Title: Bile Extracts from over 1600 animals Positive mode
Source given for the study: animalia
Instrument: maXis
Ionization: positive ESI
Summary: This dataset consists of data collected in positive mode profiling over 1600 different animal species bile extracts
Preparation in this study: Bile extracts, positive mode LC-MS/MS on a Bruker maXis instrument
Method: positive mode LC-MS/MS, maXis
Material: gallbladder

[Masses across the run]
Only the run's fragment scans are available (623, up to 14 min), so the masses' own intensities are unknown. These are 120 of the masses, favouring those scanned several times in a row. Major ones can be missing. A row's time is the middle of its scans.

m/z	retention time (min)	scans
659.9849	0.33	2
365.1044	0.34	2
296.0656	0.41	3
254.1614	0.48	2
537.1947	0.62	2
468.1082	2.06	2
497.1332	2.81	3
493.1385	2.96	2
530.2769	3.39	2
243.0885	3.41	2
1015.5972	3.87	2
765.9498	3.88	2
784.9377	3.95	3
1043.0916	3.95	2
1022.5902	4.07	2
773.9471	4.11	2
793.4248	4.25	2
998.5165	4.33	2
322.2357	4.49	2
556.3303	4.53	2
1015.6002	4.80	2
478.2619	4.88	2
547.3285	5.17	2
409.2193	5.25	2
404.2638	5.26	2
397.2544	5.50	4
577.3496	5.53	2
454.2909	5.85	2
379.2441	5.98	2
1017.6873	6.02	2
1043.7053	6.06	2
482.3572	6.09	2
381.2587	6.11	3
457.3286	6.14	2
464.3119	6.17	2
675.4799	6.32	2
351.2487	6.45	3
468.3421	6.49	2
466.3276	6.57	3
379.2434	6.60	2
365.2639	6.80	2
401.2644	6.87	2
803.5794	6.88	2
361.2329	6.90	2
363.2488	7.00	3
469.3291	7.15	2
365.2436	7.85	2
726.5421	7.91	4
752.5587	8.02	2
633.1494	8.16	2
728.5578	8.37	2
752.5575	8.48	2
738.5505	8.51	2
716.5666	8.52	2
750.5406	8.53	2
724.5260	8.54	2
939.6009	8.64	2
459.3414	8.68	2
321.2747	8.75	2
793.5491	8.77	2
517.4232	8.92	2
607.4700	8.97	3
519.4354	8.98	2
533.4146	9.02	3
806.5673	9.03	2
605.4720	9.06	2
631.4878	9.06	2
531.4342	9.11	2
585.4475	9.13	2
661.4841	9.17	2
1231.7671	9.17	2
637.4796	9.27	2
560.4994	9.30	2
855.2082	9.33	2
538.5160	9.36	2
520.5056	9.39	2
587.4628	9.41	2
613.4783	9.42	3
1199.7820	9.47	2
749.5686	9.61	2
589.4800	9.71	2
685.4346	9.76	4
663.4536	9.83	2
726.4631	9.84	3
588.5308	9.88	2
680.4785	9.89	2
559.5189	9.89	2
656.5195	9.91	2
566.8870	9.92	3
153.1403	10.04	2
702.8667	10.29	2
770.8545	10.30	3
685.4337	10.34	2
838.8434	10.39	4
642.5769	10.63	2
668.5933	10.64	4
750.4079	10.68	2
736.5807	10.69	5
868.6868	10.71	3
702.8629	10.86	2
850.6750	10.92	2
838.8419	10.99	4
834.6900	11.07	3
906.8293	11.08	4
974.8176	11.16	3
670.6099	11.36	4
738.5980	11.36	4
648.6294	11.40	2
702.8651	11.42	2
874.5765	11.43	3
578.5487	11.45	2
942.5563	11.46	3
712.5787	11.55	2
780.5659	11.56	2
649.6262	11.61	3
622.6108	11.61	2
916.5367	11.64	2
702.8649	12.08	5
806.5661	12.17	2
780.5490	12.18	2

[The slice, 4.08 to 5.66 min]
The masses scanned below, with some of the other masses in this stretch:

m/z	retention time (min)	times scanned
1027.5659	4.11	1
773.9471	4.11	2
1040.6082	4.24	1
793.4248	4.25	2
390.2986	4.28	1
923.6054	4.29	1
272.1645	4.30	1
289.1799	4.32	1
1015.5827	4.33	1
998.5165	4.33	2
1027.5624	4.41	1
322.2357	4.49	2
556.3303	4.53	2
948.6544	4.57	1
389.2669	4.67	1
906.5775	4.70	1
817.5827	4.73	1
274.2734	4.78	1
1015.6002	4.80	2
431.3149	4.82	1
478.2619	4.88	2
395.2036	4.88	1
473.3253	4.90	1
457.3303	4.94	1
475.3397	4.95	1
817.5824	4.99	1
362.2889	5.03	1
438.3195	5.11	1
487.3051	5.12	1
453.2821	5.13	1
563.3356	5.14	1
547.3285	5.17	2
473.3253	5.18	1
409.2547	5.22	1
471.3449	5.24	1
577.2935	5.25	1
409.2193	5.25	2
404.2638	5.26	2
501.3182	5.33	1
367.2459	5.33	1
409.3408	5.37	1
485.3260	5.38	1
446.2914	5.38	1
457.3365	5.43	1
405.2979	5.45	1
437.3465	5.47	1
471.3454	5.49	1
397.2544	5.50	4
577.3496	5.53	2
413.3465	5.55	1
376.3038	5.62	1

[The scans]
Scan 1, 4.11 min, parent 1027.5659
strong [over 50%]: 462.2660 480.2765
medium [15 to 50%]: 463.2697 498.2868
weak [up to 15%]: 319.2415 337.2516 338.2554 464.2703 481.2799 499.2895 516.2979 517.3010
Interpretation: Tentative composition C52H87N2O14S2+. Confidence 0.62. Class: Steroids and steroid derivatives.

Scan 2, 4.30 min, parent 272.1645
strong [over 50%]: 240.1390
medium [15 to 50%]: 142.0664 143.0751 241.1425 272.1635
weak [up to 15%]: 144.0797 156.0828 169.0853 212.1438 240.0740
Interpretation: C17H22NO2+; most likely C17H21NO2 as [M+H]+. No structure assigned. Confidence 0.71.
Fragment ions:
142.0664: C10H8N+
212.1438: C15H18N+ (loss of C2H4O2)
240.1390: C16H18NO+ (loss of CH4O)
272.1635: C17H22NO2+ precursor

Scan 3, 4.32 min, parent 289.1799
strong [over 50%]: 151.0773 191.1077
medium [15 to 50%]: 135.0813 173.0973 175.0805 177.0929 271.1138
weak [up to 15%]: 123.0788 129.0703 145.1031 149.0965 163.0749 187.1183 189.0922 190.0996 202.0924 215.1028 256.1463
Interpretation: Tentative composition C18H25O3+. This spectrum alone may not be enough to confirm it. Confidence 0.57.
Fragment ions:
129.0703: C10H9+
135.0813: C9H11O+
149.0965: C10H13O+
163.0749: C10H11O2+
173.0973: C12H13O+
177.0929: C11H13O2+
189.0922: C12H13O2+
191.1077: C12H15O2+ (loss of C6H10O)

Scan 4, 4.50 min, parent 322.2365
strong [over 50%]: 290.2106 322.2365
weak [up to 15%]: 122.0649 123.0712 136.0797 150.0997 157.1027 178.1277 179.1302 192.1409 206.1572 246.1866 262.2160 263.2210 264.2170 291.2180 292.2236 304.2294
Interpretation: C19H32NO3+; most likely C19H31NO3 as [M+H]+. No structure assigned. Confidence 0.96.
Ranked candidates for C19H31NO3 [M+H]+:
methyl 12-(5-hydroxy-6-methyl-2-pyridinyl)dodecanoate, COC(=O)CCCCCCCCCCCc1ccc(O)c(C)n1, p=0.27
other, p=0.73
Fragment ions:
262.2160: C17H28NO+ (loss of C2H4O2)
290.2106: C18H28NO2+ (loss of CH4O)
322.2365: C19H32NO3+ precursor

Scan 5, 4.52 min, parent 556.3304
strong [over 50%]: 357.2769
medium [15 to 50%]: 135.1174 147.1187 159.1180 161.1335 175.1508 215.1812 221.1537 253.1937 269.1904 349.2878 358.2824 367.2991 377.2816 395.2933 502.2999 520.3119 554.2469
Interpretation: C29H50NO7S+; most likely C29H49NO7S as [M+H]+. No structure assigned. Confidence 0.79. Class: Steroids and steroid derivatives. This scan alone may not settle the call.
Fragment ions:
135.1174: C10H15+
159.1180: C12H15+
161.1335: C12H17+
175.1508: C10H23S+
215.1812: C16H23+
221.1537: C14H21O2+
253.1937: C19H25+
269.1904: C19H25O+
349.2878: C26H37+
357.2769: C24H37O2+
367.2991: C26H39O+
395.2933: C27H39O2+
502.2999: C29H44NO4S+ (loss of 3 H2O)
520.3119: C29H46NO5S+ (loss of 2 H2O)

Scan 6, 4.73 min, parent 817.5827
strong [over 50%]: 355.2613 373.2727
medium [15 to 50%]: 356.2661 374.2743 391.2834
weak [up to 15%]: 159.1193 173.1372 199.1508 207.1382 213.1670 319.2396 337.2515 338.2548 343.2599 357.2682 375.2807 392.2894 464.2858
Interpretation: Ion formula C48H81O10+; adduct and structure open. Confidence 1.00. Class: Steroids and steroid derivatives.
Fragment ions:
337.2515: C24H33O+
355.2613: C24H35O2+
373.2727: C24H37O3+
391.2834: C24H39O4+

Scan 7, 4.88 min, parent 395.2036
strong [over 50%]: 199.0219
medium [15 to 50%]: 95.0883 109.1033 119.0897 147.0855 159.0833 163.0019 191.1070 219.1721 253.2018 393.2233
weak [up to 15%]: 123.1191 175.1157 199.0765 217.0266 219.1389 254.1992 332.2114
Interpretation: Tentative composition C19H32NaO7+. This spectrum alone may not be enough to confirm it.

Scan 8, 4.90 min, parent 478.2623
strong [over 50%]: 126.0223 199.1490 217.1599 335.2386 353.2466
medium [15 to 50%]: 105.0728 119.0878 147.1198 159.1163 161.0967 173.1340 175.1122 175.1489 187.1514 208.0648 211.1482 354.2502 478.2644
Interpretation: C26H40NO5S+; most likely C26H39NO5S as [M+H]+. No structure assigned. Confidence 0.89. Class: Steroids and steroid derivatives.
Ranked candidates:
CC(CCC(=O)NCCS(=O)(=O)O)C1CCC2C3C=CC4=CC(=O)CCC4(C)C3CCC12C as [M+H]+ (in silico), p=0.17
CC(CCC(=O)NCCS(=O)(=O)O)C1CCC2C3C(O)CC4=CC(=O)CCC4(C)C3CCC12C as [M+H-H2O]+, p=0.06
other, p=0.77
Fragment ions:
105.0728: C5H13S+
126.0223: C2H8NO3S+
147.1198: C8H19S+
159.1163: C12H15+
161.0967: C11H13O+
173.1340: C13H17+
175.1122: C12H15O+
175.1489: C13H19+
187.1514: C11H23S+
199.1490: C15H19+
208.0648: C7H14NO4S+
211.1482: C16H19+
217.1599: C15H21O+
353.2466: C24H33O2+
478.2644: C26H40NO5S+ precursor

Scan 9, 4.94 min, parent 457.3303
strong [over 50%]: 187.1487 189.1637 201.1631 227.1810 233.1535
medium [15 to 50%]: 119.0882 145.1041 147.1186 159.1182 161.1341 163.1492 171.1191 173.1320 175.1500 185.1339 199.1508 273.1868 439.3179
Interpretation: Level 3: related to the [M+H-2H2O]+ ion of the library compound, CC(CCC(=O)O)C1CCC2C3C(O)C(C)C4CC(O)CCC4(C)C3CC(O)C12C, with +C4H6O (+70.0419 Da). That gives C29H45O4+. Treat the relationship as a lead only.
Fragment ions:
147.1186: C11H15+
159.1182: C12H15+
161.1341: C12H17+
173.1320: C13H17+
175.1500: C13H19+
185.1339: C14H17+
187.1487: C14H19+
189.1637: C14H21+
201.1631: C15H21+
227.1810: C17H23+

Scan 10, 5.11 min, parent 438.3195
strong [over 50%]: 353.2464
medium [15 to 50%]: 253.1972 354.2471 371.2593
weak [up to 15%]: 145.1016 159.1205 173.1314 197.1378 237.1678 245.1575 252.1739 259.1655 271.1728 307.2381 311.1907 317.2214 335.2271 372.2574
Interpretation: C25H44NO5+; most likely C25H40O5 as [M+NH4]+. No structure assigned. Confidence 0.79.
Ranked candidates for C25H40O5 [M+NH4]+:
COC(=O)CCC(C)C1CCC2C3C(O)CC4CC(O)CCC4(C)C3CC(=O)C12C, p=0.19
COC(=O)CCC(C)C1CCC2C3C(O)CC4CC(=O)CCC4(C)C3CC(O)C12C, p=0.12
COC(=O)CCC(C)C1CCC2C3C(=O)CC4CC(O)CCC4(C)C3CC(O)C12C, p=0.04
other, p=0.65
Fragment ions:
145.1016: C11H13+
353.2464: C24H33O2+
371.2593: C24H35O3+
372.2574: C23H34NO3+

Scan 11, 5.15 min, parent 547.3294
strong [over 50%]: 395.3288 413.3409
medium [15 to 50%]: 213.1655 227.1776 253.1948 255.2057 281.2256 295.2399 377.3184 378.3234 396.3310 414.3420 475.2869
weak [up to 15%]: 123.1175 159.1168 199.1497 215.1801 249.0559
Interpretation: C28H51O8S+; most likely C28H50O8S as [M+H]+. No structure assigned.

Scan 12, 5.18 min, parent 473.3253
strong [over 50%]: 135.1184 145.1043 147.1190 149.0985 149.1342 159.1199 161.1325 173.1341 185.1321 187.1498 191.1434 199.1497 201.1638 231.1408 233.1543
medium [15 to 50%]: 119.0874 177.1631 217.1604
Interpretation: C29H45O5+; most likely C29H44O5 as [M+H]+. No structure assigned. Confidence 0.86.
Fragment ions:
135.1184: C10H15+
149.1342: C11H17+
161.1325: C12H17+
173.1341: C13H17+
177.1631: C13H21+
185.1321: C14H17+
187.1498: C14H19+
191.1434: C13H19O+
199.1497: C15H19+
201.1638: C15H21+
217.1604: C15H21O+
233.1543: C15H21O2+

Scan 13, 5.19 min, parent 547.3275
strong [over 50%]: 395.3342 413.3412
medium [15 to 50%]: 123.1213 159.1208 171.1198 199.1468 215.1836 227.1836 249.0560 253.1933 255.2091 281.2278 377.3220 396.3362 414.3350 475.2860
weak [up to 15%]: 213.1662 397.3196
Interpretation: C28H51O8S+; most likely C28H50O8S as [M+H]+. No structure assigned. Confidence 0.93. Class: Steroids and steroid derivatives.
Fragment ions:
159.1208: C9H19S+
171.1198: C10H19S+
215.1836: C13H27S+
227.1836: C14H27S+
281.2278: C21H29+
377.3220: C25H45S+
395.3342: C25H47OS+
475.2860: C28H43O4S+

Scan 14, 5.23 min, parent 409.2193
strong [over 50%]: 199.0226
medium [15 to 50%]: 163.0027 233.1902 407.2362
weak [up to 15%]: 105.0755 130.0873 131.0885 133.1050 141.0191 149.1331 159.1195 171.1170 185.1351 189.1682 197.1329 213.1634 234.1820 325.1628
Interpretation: Tentative composition C20H34NaO7+. This ion alone may not settle the call. Confidence 0.65.
Fragment ions:
141.0191: C6H5O4+
149.1331: C11H17+
171.1170: C13H15+
197.1329: C15H17+

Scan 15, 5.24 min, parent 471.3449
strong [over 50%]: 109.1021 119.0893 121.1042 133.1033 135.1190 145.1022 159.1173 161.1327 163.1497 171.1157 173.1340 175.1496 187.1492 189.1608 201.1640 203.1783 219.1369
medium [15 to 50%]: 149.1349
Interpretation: C30H47O4+; most likely C30H46O4 as [M+H]+. No structure assigned. Confidence 0.92. Class: Prenol lipids.
Fragment ions:
109.1021: C8H13+
145.1022: C11H13+
159.1173: C12H15+
161.1327: C12H17+
163.1497: C12H19+
173.1340: C13H17+
175.1496: C13H19+
187.1492: C14H19+
201.1640: C15H21+
203.1783: C15H23+
219.1369: C14H19O2+

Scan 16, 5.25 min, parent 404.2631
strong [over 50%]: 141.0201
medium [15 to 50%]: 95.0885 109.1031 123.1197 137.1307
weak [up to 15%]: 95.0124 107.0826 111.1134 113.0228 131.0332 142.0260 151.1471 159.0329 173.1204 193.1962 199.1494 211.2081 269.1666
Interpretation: Tentative composition C20H38NO7+. Confidence 0.52.
Fragment ions:
95.0124: C5H3O2+
113.0228: C5H5O3+
131.0332: C5H7O4+
193.1962: C14H25+
199.1494: C15H19+
211.2081: C14H27O+

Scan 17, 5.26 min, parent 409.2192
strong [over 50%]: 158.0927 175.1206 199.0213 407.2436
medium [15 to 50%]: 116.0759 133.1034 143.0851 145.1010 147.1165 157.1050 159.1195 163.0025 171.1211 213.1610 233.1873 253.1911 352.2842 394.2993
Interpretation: Tentative composition C20H34NaO7+. This ion alone may not settle the call.

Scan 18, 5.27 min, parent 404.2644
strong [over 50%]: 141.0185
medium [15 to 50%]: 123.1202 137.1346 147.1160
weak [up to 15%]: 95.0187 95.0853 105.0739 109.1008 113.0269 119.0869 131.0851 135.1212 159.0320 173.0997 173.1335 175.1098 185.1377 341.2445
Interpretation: Tentative composition C20H38NO7+. Confidence 0.55.
Ranked candidates for C20H34O7 [M+NH4]+:
CCCCCCCCCCCCCC(=O)OCC(O)C1OC(=O)C(O)=C1O, p=0.40
other, p=0.60
Fragment ions:
95.0853: C7H11+
109.1008: C8H13+
119.0869: C9H11+
131.0851: C10H11+
141.0185: C6H5O4+
147.1160: C11H15+
173.1335: C13H17+

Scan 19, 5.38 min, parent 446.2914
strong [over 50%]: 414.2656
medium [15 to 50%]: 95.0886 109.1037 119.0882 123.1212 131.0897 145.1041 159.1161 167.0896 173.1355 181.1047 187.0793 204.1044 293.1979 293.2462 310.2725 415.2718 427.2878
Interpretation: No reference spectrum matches. Tentative formulas, best first: C23H44NO5S+, score 0.29. Mass differences fit CH4O to 414.2656.

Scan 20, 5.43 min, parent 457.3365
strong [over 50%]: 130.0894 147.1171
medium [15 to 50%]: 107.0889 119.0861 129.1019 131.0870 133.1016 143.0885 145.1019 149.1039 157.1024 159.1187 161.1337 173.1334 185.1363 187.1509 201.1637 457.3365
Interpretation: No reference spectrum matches. No formula scored well. By mass alone: 173.1334 C13H17+, 161.1337 C12H17+, 157.1024 C12H13+, 147.1171 C11H15+, 145.1019 C11H13+, 133.1016 C10H13+, 131.0870 C10H11+, 119.0861 C9H11+.

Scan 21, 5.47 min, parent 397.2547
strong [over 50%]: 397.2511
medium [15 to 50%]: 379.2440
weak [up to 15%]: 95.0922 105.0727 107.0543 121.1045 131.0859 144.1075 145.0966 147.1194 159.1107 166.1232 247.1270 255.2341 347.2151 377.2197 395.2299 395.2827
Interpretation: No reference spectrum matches. No formula scored well. By mass alone: 145.0966 C6H13N2O2+, 131.0859 C10H11+.

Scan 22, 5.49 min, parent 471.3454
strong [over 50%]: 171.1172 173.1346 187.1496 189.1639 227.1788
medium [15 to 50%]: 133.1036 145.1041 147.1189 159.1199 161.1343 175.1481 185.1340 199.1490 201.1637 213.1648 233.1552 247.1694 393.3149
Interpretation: Ion formula C30H47O4+; adduct and structure open. Confidence 1.00.
Fragment ions:
161.1343: C12H17+
171.1172: C13H15+
175.1481: C13H19+
185.1340: C14H17+
187.1496: C14H19+
189.1639: C14H21+
199.1490: C15H19+
201.1637: C15H21+
213.1648: C16H21+
227.1788: C17H23+
233.1552: C15H21O2+
247.1694: C16H23O2+
393.3149: C28H41O+ (loss of C2H6O3)

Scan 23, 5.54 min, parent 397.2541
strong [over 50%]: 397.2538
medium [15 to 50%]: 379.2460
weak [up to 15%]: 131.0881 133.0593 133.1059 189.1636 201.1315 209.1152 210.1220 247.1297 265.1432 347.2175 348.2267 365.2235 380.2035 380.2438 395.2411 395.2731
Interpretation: C20H38NaO6+; most likely C20H38O6 as [M+Na]+. No structure assigned. Confidence 0.70.
Fragment ions:
189.1636: C14H21+
209.1152: C10H18NaO3+
265.1432: C13H22NaO4+
379.2460: C20H36NaO5+ (loss of H2O)
397.2538: C20H38NaO6+ precursor

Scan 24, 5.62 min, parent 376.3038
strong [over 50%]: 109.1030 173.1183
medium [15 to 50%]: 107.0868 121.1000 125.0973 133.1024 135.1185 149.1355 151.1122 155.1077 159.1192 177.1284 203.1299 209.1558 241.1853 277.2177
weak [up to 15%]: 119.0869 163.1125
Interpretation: C20H42NO5+; most likely C20H38O5 as [M+NH4]+. No structure assigned. Confidence 0.92.
Fragment ions:
107.0868: C8H11+
119.0869: C9H11+
125.0973: C8H13O+
133.1024: C10H13+
135.1185: C10H15+
151.1122: C10H15O+
155.1077: C9H15O2+
163.1125: C11H15O+
173.1183: C9H17O3+
177.1284: C12H17O+
203.1299: C10H19O4+
277.2177: C18H29O2+

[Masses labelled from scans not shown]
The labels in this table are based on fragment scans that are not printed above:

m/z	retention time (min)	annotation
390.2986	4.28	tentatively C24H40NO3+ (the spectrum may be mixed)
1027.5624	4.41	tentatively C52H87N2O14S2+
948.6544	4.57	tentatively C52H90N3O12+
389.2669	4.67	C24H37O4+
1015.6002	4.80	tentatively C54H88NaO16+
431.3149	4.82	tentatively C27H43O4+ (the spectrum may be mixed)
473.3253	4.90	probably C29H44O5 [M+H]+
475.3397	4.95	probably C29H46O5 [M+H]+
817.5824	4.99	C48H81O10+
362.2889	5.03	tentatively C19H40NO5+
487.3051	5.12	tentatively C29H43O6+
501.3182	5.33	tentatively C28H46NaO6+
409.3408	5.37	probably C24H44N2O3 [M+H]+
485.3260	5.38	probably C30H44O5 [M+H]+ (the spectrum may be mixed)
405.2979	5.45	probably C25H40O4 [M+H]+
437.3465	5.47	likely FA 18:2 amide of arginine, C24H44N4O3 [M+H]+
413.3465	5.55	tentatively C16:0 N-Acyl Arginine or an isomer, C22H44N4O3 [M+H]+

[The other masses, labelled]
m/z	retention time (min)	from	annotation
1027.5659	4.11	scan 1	tentatively C52H87N2O14S2+
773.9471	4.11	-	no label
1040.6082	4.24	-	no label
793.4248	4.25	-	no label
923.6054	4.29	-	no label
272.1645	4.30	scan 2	probably C17H21NO2 [M+H]+
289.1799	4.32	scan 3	tentatively C18H25O3+
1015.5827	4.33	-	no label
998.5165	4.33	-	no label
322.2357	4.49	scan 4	probably C19H31NO3 [M+H]+
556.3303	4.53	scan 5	probably C29H49NO7S [M+H]+
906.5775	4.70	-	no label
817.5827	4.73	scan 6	C48H81O10+
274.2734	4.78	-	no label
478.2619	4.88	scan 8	probably C26H39NO5S [M+H]+
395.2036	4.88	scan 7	tentatively C19H32NaO7+
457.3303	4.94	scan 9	C29H45O4+
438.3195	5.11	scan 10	probably C25H40O5 [M+NH4]+
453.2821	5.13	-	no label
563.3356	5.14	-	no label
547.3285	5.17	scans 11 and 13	probably C28H50O8S [M+H]+
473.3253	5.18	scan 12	probably C29H44O5 [M+H]+
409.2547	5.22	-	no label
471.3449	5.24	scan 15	probably C30H46O4 [M+H]+
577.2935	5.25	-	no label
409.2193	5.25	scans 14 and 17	tentatively C20H34NaO7+
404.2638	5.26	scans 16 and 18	tentatively C20H38NO7+
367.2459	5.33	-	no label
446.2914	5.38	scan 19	no label
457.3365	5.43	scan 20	no label
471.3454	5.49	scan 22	C30H47O4+
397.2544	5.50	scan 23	probably C20H38O6 [M+Na]+
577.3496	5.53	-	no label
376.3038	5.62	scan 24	probably C20H38O5 [M+NH4]+